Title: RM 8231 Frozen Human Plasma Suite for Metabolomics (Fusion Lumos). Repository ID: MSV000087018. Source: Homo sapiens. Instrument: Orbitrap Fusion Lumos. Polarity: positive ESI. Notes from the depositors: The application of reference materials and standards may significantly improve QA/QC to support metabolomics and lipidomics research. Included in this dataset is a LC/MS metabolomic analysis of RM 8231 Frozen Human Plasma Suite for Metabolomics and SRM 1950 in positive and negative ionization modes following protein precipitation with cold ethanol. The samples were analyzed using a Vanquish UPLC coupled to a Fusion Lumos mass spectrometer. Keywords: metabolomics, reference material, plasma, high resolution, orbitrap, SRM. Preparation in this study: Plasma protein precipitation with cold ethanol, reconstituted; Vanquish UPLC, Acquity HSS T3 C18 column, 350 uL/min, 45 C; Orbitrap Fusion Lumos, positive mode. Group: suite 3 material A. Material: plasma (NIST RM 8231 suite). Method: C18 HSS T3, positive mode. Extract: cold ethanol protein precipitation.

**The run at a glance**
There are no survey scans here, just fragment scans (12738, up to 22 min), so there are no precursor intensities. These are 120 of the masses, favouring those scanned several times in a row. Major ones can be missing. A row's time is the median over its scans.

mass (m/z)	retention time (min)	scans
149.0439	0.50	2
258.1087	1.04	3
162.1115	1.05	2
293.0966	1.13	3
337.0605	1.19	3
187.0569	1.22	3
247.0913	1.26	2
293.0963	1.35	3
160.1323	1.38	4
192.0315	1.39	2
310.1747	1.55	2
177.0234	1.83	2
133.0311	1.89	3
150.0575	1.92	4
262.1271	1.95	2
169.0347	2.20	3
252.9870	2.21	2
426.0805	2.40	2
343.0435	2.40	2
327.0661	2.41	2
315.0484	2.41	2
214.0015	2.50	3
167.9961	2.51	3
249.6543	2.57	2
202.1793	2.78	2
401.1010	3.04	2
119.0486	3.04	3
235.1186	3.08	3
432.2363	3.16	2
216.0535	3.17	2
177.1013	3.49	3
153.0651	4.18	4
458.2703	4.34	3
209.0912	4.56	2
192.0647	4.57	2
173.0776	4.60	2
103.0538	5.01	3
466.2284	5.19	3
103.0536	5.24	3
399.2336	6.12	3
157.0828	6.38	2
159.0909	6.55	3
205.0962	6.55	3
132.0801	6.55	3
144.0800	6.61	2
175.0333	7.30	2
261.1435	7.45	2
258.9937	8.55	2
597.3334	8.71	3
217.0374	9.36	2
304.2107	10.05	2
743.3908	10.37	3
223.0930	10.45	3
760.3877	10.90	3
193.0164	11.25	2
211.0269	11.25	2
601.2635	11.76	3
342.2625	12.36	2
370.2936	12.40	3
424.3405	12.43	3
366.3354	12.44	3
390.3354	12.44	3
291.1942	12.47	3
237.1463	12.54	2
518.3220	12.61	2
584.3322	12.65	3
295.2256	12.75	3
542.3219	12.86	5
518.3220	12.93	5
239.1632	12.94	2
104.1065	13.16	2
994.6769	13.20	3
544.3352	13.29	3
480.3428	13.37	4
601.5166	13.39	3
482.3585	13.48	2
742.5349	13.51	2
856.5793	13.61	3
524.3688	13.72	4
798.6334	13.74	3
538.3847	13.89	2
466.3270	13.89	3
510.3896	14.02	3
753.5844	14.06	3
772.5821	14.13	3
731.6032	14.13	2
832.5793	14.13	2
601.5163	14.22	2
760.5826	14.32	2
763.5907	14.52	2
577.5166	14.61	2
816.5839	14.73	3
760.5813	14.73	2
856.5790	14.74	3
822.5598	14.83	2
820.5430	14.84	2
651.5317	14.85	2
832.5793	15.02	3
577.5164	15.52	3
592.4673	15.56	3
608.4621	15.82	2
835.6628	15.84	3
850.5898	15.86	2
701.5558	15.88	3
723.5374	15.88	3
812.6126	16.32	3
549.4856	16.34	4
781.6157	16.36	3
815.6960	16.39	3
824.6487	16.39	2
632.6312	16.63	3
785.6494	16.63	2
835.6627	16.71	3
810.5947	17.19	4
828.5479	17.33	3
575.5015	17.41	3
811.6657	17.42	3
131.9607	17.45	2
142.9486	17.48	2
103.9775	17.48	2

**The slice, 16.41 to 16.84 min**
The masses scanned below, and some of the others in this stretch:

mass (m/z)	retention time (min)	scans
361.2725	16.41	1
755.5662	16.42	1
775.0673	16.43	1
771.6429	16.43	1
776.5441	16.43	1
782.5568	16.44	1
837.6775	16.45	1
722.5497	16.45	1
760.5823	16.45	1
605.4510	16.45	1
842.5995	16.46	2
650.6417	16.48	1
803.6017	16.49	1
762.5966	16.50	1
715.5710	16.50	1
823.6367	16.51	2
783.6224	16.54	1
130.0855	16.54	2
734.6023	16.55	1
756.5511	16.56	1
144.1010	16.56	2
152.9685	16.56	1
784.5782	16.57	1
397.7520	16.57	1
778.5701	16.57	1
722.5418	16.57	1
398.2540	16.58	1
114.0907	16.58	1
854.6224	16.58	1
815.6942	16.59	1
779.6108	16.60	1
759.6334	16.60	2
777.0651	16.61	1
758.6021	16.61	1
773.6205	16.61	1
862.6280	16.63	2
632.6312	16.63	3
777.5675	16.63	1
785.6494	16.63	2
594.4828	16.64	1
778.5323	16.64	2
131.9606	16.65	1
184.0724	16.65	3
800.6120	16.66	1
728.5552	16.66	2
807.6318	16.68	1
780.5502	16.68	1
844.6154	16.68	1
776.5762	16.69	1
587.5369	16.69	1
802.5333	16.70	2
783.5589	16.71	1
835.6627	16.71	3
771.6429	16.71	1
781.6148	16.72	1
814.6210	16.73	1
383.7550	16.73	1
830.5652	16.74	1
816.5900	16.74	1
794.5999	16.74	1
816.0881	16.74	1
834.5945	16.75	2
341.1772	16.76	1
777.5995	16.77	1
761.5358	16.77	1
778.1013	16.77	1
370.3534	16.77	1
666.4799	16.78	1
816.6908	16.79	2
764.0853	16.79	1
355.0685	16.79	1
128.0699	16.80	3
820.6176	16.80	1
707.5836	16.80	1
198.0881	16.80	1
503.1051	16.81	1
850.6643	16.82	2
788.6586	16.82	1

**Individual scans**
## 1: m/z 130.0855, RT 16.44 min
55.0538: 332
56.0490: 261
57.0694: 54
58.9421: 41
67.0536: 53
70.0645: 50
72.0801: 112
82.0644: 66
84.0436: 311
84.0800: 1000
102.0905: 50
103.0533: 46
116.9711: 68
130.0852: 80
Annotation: The ion is C6H12NO2+.
Assigned peaks: m/z 55.0538 C4H7+ | m/z 56.0490 C3H6N+ | m/z 57.0694 C4H9+ | m/z 67.0536 C5H7+ | m/z 70.0645 C4H8N+ | m/z 72.0801 C4H10N+ | m/z 82.0644 C5H8N+ | m/z 84.0436 C4H6NO+ | m/z 84.0800 C5H10N+ | m/z 102.0905 C5H12NO+ | m/z 130.0852 C6H12NO2+ precursor

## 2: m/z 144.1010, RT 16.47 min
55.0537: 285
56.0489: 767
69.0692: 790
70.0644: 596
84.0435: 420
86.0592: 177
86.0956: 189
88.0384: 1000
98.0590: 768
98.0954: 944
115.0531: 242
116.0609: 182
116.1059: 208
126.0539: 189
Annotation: The ion is C7H14NO2+.
Assigned peaks: m/z 55.0537 C4H7+ | m/z 56.0489 C3H6N+ | m/z 69.0692 C5H9+ | m/z 70.0644 C4H8N+ | m/z 84.0435 C4H6NO+ | m/z 86.0592 C4H8NO+ | m/z 86.0956 C5H12N+ | m/z 88.0384 C3H6NO2+ | m/z 98.0590 C5H8NO+ | m/z 98.0954 C6H12N+ | m/z 116.1059 C6H14NO+

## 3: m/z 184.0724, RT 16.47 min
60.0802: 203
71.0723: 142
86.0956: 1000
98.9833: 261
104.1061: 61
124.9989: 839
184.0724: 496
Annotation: The ion is C5H15NO4P+. Possibly formed in the source.
Assigned peaks: m/z 60.0802 C3H10N+ | m/z 86.0956 C5H12N+ | m/z 98.9833 H4O4P+ | m/z 104.1061 C5H14NO+ | m/z 124.9989 C2H6O4P+ | m/z 184.0724 C5H15NO4P+ precursor

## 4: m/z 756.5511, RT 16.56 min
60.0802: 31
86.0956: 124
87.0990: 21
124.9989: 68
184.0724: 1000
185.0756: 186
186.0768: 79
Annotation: phosphatidylcholine; PC 34:3; C42H78NO8P; [M+H]+.
Assigned peaks: m/z 86.0956 C5H12N+ | m/z 124.9989 C2H6O4P+ | m/z 184.0724 C5H15NO4P+

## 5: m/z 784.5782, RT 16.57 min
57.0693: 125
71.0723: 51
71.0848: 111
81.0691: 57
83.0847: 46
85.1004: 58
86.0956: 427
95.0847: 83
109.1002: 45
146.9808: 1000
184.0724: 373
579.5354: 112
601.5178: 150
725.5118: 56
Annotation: [M+Na]+ of C42H84NO8P. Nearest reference: PC 34:0; the fit is partial. Class: phosphatidylcholine.
Assigned peaks: m/z 71.0848 C5H11+ | m/z 81.0691 C6H9+ | m/z 83.0847 C6H11+ | m/z 85.1004 C6H13+ | m/z 86.0956 C5H12N+ | m/z 95.0847 C7H11+ | m/z 109.1002 C8H13+ | m/z 146.9808 C2H5NaO4P+

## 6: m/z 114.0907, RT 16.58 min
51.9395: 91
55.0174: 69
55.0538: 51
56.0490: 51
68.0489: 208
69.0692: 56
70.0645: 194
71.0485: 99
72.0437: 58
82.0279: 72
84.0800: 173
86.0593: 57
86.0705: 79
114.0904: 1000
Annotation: The ion is C6H12NO+.
Assigned peaks: m/z 55.0174 C3H3O+ | m/z 55.0538 C4H7+ | m/z 56.0490 C3H6N+ | m/z 68.0489 C4H6N+ | m/z 69.0692 C5H9+ | m/z 70.0645 C4H8N+ | m/z 71.0485 C4H7O+ | m/z 72.0437 C3H6NO+ | m/z 84.0800 C5H10N+ | m/z 86.0593 C4H8NO+ | m/z 114.0904 C6H12NO+ precursor

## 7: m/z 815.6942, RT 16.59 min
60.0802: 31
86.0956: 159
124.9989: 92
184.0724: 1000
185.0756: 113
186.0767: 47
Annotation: SM 42:1;O2, C47H95N2O6P, [M+H]+; sphingomyelin by its class-specific fragments.
Assigned peaks: m/z 86.0956 C5H12N+ | m/z 124.9989 C2H6O4P+ | m/z 184.0724 C5H15NO4P+

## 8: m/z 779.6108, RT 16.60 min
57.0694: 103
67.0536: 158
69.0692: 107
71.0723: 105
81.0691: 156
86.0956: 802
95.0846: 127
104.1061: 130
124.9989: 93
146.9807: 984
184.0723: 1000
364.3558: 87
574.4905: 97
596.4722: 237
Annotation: Small ions: 104.1061 C5H14NO+, 95.0846 C7H11+, 86.0956 C5H12N+, 81.0691 C6H9+, 69.0692 C5H9+, 67.0536 C5H7+, 57.0694 C4H9+. Formula: undetermined. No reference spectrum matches.

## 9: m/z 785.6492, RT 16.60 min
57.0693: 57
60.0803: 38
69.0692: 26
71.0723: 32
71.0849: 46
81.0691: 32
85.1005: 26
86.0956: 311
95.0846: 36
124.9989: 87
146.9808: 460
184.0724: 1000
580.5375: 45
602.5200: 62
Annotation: Likely the lipid SM 40:2;O2 (C45H89N2O6P, [M+H]+).
Assigned peaks: m/z 57.0693 C4H9+ | m/z 71.0849 C5H11+ | m/z 86.0956 C5H12N+ | m/z 124.9989 C2H6O4P+ | m/z 184.0724 C5H15NO4P+

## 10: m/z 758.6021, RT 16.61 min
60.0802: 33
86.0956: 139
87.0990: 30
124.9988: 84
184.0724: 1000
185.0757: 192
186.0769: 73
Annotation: The ion is C43H85NO7P+. Class: Glycerophospholipids.
Assigned peaks: m/z 86.0956 C5H12N+ | m/z 124.9988 C2H6O4P+ | m/z 184.0724 C5H15NO4P+

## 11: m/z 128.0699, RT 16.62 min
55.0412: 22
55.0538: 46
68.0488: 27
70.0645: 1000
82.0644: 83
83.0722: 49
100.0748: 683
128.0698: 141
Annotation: The ion is C6H10NO2+.
Chance of each structure for C6H9NO2 [M+H]+: 5,6,7,7a-tetrahydro-3H-pyrrolo[1,2-c][1,3]oxazol-1-one, O=C1OCN2CCCC12 (0.21) | none of these (0.79)
Assigned peaks: m/z 55.0538 C4H7+ | m/z 70.0645 C4H8N+ | m/z 82.0644 C5H8N+ | m/z 100.0748 C5H10NO+ | m/z 128.0698 C6H10NO2+ precursor

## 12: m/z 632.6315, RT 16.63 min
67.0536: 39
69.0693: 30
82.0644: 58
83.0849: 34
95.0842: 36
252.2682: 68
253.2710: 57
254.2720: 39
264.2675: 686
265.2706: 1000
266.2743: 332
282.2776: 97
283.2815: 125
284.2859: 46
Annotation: Cer 18:1;O2/24:0, C42H83NO3, [M+H-H2O]+; ceramide by its class-specific fragments.
Assigned peaks: m/z 82.0644 C5H8N+ | m/z 264.2675 C18H34N+ | m/z 282.2776 C18H36NO+

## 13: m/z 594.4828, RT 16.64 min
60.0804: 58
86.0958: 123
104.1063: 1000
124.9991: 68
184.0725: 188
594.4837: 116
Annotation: The ion is C32H69NO6P+. Class: Glycerophospholipids.
Assigned peaks: m/z 60.0804 C3H10N+ | m/z 86.0958 C5H12N+ | m/z 104.1063 C5H14NO+ | m/z 124.9991 C2H6O4P+ | m/z 184.0725 C5H15NO4P+ | m/z 594.4837 C32H69NO6P+ precursor

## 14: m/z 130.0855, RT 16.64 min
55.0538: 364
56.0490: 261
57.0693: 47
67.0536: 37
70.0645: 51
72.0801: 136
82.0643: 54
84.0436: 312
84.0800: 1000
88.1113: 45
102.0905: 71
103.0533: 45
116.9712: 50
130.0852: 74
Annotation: The ion is C6H12NO2+.
Assigned peaks: m/z 55.0538 C4H7+ | m/z 56.0490 C3H6N+ | m/z 57.0693 C4H9+ | m/z 70.0645 C4H8N+ | m/z 72.0801 C4H10N+ | m/z 82.0643 C5H8N+ | m/z 84.0436 C4H6NO+ | m/z 84.0800 C5H10N+ | m/z 102.0905 C5H12NO+ | m/z 130.0852 C6H12NO2+ precursor

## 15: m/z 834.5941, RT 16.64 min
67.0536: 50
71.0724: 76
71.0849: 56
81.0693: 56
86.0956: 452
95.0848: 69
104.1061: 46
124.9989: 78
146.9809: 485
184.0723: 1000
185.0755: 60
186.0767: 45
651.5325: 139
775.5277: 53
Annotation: Lipid PC 40:6 (C48H84NO8P, [M+H]+); chains and positions are not fixed.
Assigned peaks: m/z 67.0536 C5H7+ | m/z 71.0849 C5H11+ | m/z 81.0693 C6H9+ | m/z 86.0956 C5H12N+ | m/z 95.0848 C7H11+ | m/z 104.1061 C5H14NO+ | m/z 124.9989 C2H6O4P+ | m/z 184.0723 C5H15NO4P+ | m/z 651.5325 C46H69NO+•

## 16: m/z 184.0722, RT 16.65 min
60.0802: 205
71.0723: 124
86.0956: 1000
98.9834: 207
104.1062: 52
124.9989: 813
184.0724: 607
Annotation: The ion is C5H15NO4P+. Possibly formed in the source.
Assigned peaks: m/z 60.0802 C3H10N+ | m/z 86.0956 C5H12N+ | m/z 98.9834 H4O4P+ | m/z 104.1062 C5H14NO+ | m/z 124.9989 C2H6O4P+ | m/z 184.0724 C5H15NO4P+ precursor

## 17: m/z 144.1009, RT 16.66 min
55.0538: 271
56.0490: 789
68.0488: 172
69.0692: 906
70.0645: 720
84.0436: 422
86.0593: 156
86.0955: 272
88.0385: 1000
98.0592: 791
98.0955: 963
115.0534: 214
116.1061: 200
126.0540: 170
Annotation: The ion is C7H14NO2+.
Assigned peaks: m/z 55.0538 C4H7+ | m/z 56.0490 C3H6N+ | m/z 68.0488 C4H6N+ | m/z 69.0692 C5H9+ | m/z 70.0645 C4H8N+ | m/z 84.0436 C4H6NO+ | m/z 86.0593 C4H8NO+ | m/z 86.0955 C5H12N+ | m/z 88.0385 C3H6NO2+ | m/z 98.0592 C5H8NO+ | m/z 98.0955 C6H12N+ | m/z 116.1061 C6H14NO+

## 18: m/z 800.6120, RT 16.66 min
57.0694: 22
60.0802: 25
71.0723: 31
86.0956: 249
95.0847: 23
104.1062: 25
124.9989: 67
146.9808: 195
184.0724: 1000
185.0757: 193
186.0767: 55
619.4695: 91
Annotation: Likely formula C45H86NO8P ([M+H]+, ion C45H87NO8P+). Class: Glycerophospholipids.
Assigned peaks: m/z 86.0956 C5H12N+ | m/z 124.9989 C2H6O4P+ | m/z 184.0724 C5H15NO4P+

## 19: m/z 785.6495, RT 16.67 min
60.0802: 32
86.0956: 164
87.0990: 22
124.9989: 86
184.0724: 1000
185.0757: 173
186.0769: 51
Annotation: Fragments are those of a sphingomyelin. Mass fits SM 40:2;O2, C45H89N2O6P, as [M+H]+.
Assigned peaks: m/z 86.0956 C5H12N+ | m/z 124.9989 C2H6O4P+ | m/z 184.0724 C5H15NO4P+

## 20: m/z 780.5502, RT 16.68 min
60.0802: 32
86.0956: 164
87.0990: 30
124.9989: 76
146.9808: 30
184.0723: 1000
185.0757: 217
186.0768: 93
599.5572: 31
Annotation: Likely formula C44H78NO8P ([M+H]+, ion C44H79NO8P+). Class: Glycerophospholipids.
Assigned peaks: m/z 86.0956 C5H12N+ | m/z 124.9989 C2H6O4P+ | m/z 184.0723 C5H15NO4P+

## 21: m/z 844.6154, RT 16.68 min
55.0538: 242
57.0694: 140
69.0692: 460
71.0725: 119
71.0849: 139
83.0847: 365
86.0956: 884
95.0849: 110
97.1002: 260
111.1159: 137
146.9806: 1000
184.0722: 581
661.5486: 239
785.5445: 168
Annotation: Small ions: 111.1159 C8H15+, 97.1002 C7H13+, 95.0849 C7H11+, 86.0956 C5H12N+, 83.0847 C6H11+, 71.0849 C5H11+, 69.0692 C5H9+, 57.0694 C4H9+, 55.0538 C4H7+. Formula: undetermined. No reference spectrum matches.

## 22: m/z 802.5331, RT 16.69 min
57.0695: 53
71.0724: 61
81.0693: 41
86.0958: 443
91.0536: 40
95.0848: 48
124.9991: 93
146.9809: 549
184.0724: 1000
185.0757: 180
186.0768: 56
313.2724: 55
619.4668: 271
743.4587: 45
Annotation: The ion is C44H78NNaO8P+. Class: Glycerophospholipids.
Assigned peaks: m/z 57.0695 C4H9+ | m/z 81.0693 C6H9+ | m/z 86.0958 C5H12N+ | m/z 95.0848 C7H11+ | m/z 146.9809 C2H5NaO4P+ | m/z 313.2724 C19H37O3+ | m/z 743.4587 C41H69NaO8P+

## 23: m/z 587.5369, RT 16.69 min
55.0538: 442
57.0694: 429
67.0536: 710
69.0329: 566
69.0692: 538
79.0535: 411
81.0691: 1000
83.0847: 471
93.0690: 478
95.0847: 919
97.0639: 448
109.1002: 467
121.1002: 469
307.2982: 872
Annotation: The ion is C39H71O3+.
Assigned peaks: m/z 55.0538 C4H7+ | m/z 57.0694 C4H9+ | m/z 67.0536 C5H7+ | m/z 69.0329 C4H5O+ | m/z 69.0692 C5H9+ | m/z 79.0535 C6H7+ | m/z 81.0691 C6H9+ | m/z 83.0847 C6H11+ | m/z 93.0690 C7H9+ | m/z 95.0847 C7H11+ | m/z 97.0639 C6H9O+ | m/z 109.1002 C8H13+ | m/z 121.1002 C9H13+ | m/z 307.2982 C21H39O+

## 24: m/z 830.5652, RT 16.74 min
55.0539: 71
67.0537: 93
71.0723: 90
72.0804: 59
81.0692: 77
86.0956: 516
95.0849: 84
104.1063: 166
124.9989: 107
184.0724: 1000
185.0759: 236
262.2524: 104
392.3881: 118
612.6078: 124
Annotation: PC 40:8, C48H80NO8P, [M+H]+; phosphatidylcholine by its class-specific fragments. Sum composition; the individual chains are not resolved.
Assigned peaks: m/z 55.0539 C4H7+ | m/z 67.0537 C5H7+ | m/z 72.0804 C4H10N+ | m/z 81.0692 C6H9+ | m/z 86.0956 C5H12N+ | m/z 95.0849 C7H11+ | m/z 104.1063 C5H14NO+ | m/z 124.9989 C2H6O4P+ | m/z 184.0724 C5H15NO4P+

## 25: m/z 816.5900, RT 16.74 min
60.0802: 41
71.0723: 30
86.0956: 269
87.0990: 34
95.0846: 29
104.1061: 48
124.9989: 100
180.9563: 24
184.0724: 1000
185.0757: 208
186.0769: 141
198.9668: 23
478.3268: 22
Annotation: Lipid: PC O-40:8 (C48H82NO7P, [M+H]+).
Assigned peaks: m/z 60.0802 C3H10N+ | m/z 86.0956 C5H12N+ | m/z 104.1061 C5H14NO+ | m/z 124.9989 C2H6O4P+ | m/z 184.0724 C5H15NO4P+

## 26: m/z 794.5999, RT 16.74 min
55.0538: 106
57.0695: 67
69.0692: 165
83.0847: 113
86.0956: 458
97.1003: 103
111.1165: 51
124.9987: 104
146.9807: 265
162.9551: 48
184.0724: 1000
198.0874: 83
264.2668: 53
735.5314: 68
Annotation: The ion is C44H86NNaO7P+. Class: Glycerophospholipids. This ion alone may not settle the call.
Assigned peaks: m/z 55.0538 C4H7+ | m/z 57.0695 C4H9+ | m/z 69.0692 C5H9+ | m/z 83.0847 C6H11+ | m/z 86.0956 C5H12N+ | m/z 97.1003 C7H13+ | m/z 111.1165 C8H15+ | m/z 146.9807 C2H5NaO4P+ | m/z 264.2668 C18H34N+

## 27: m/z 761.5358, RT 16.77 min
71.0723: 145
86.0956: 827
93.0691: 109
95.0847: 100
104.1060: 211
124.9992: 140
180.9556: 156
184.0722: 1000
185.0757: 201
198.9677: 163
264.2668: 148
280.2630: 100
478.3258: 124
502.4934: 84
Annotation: Small ions: 104.1060 C5H14NO+, 95.0847 C7H11+, 93.0691 C7H9+, 86.0956 C5H12N+. Possible markers: 104.1060 (choline). Formula: undetermined. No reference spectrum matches.

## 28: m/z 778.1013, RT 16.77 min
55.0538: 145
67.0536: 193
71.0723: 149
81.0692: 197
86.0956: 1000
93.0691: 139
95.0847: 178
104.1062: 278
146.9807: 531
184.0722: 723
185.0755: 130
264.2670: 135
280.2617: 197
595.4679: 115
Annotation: Small ions: 104.1062 C5H14NO+, 95.0847 C7H11+, 93.0691 C7H9+, 86.0956 C5H12N+, 81.0692 C6H9+, 67.0536 C5H7+, 55.0538 C4H7+. Possible markers: 104.1062 (choline). Formula: undetermined. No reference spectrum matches.

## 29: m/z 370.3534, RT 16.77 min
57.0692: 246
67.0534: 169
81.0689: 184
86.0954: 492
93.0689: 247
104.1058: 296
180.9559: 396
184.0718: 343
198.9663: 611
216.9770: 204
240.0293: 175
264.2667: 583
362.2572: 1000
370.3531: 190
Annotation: Small ions: 104.1058 C5H14NO+, 93.0689 C7H9+, 86.0954 C5H12N+, 81.0689 C6H9+, 67.0534 C5H7+, 57.0692 C4H9+. Possible markers: 104.1058 (choline). Formula: undetermined. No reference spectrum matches.

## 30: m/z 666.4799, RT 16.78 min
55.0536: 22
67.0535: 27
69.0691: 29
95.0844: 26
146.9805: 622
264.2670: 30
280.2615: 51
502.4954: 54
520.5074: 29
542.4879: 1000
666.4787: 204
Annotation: Likely formula C36H70NO6P ([M+Na]+, ion C36H70NNaO6P+).
Chance of each structure for C36H70NO6P [M+Na]+: CCCCCCCCCCCCCC=CC(O)C(COP1(=O)OCCO1)NC(=O)CCCCCCCCCCCCCCC (in silico) (0.21) | none of these (0.79)
Assigned peaks: m/z 146.9805 C2H5NaO4P+ | m/z 280.2615 C18H34NO+ | m/z 502.4954 C34H64NO+ | m/z 542.4879 C34H65NNaO2+ | m/z 666.4787 C36H70NNaO6P+ precursor

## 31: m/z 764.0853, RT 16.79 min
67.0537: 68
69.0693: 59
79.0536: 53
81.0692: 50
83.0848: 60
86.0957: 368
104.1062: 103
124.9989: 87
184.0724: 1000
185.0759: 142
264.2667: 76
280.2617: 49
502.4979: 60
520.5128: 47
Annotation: Small ions: 104.1062 C5H14NO+, 86.0957 C5H12N+, 83.0848 C6H11+, 81.0692 C6H9+, 79.0536 C6H7+, 69.0693 C5H9+, 67.0537 C5H7+. Formula: undetermined. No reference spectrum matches.

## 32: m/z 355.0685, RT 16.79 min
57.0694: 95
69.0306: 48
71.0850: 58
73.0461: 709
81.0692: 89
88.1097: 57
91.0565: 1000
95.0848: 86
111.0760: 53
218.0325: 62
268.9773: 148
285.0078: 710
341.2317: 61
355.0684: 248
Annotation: Likely siloxane background ion.

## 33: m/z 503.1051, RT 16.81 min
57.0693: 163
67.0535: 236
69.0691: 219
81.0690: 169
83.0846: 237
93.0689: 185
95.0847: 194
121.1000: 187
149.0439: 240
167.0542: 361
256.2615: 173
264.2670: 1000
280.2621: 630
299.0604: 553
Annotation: Likely siloxane background ion. This scan alone may not settle the call.

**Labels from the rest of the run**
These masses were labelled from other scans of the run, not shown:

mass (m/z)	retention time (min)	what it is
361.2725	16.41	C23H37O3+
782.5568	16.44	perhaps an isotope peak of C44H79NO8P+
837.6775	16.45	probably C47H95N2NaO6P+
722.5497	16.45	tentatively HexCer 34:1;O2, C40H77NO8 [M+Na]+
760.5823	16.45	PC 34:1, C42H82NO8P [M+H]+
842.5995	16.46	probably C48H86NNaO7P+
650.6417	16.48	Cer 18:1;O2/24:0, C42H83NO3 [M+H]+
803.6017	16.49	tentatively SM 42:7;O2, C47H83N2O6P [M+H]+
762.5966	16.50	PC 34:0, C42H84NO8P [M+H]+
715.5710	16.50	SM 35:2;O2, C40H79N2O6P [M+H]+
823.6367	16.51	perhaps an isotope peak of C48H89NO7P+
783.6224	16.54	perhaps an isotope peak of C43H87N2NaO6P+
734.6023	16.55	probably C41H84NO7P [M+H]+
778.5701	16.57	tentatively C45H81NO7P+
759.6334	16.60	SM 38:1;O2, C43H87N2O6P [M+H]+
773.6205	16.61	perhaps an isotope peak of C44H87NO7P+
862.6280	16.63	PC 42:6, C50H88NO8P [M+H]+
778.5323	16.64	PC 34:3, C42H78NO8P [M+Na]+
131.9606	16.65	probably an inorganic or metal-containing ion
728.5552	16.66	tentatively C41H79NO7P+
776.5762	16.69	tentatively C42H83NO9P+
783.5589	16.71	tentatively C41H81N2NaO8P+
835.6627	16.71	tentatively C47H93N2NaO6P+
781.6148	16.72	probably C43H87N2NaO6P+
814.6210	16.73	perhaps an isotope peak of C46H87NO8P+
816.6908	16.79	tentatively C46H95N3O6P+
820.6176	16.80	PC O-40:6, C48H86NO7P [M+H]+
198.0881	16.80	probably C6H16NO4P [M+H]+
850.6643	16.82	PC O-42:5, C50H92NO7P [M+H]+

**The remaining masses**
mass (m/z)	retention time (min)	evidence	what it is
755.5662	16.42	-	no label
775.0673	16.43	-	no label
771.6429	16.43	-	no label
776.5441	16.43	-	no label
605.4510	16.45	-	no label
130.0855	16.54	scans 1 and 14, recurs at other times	C6H12NO2+ (perhaps background, or a peak's tail)
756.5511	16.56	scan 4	PC 34:3, C42H78NO8P [M+H]+
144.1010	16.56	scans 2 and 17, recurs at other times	C7H14NO2+ (perhaps background, or a peak's tail)
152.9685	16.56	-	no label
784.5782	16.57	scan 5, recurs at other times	tentatively PC 34:0 or an isomer, C42H84NO8P [M+Na]+ (perhaps background, or a peak's tail)
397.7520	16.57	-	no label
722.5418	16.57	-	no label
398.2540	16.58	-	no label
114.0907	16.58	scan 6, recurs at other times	C6H12NO+ (perhaps background, or a peak's tail)
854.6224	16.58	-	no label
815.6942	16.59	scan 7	SM 42:1;O2, C47H95N2O6P [M+H]+
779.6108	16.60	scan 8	no label
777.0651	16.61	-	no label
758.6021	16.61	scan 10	C43H85NO7P+
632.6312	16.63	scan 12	Cer 18:1;O2/24:0, C42H83NO3 [M+H-H2O]+
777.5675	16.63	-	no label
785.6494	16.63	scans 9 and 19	likely SM 40:2;O2, C45H89N2O6P [M+H]+
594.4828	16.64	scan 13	C32H69NO6P+
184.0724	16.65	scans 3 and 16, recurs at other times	C5H15NO4P+ (perhaps background, or a peak's tail)
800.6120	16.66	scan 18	probably C45H86NO8P [M+H]+
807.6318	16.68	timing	probably [M+Na]+ of the molecule that gives 785.6494 (likely SM 40:2;O2)
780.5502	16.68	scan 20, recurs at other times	probably C44H78NO8P [M+H]+ (perhaps background, or a peak's tail)
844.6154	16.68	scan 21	no label
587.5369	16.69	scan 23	C39H71O3+
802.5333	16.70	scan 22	C44H78NNaO8P+
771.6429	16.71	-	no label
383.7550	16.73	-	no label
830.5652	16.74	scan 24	PC 40:8, C48H80NO8P [M+H]+
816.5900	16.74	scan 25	PC O-40:8, C48H82NO7P [M+H]+
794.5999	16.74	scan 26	probably C44H86NNaO7P+
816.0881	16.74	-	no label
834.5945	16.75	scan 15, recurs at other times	PC 40:6, C48H84NO8P [M+H]+ (perhaps background, or a peak's tail)
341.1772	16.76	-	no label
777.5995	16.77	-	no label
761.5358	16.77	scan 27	no label
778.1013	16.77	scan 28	no label
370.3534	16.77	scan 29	no label
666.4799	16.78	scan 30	probably C36H70NO6P [M+Na]+
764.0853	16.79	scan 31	no label
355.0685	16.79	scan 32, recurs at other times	probably a siloxane background ion (perhaps background, or a peak's tail)
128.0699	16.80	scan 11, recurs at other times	C6H10NO2+ (perhaps background, or a peak's tail)
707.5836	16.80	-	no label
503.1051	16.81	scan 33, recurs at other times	probably a siloxane background ion (perhaps background, or a peak's tail)
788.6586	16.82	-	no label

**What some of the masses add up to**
- At 16.63 min, 2 masses probably come from one molecule, likely SM 40:2;O2 (C45H89N2O6P): 785.6494 [M+H]+ and 807.6318 [M+Na]+.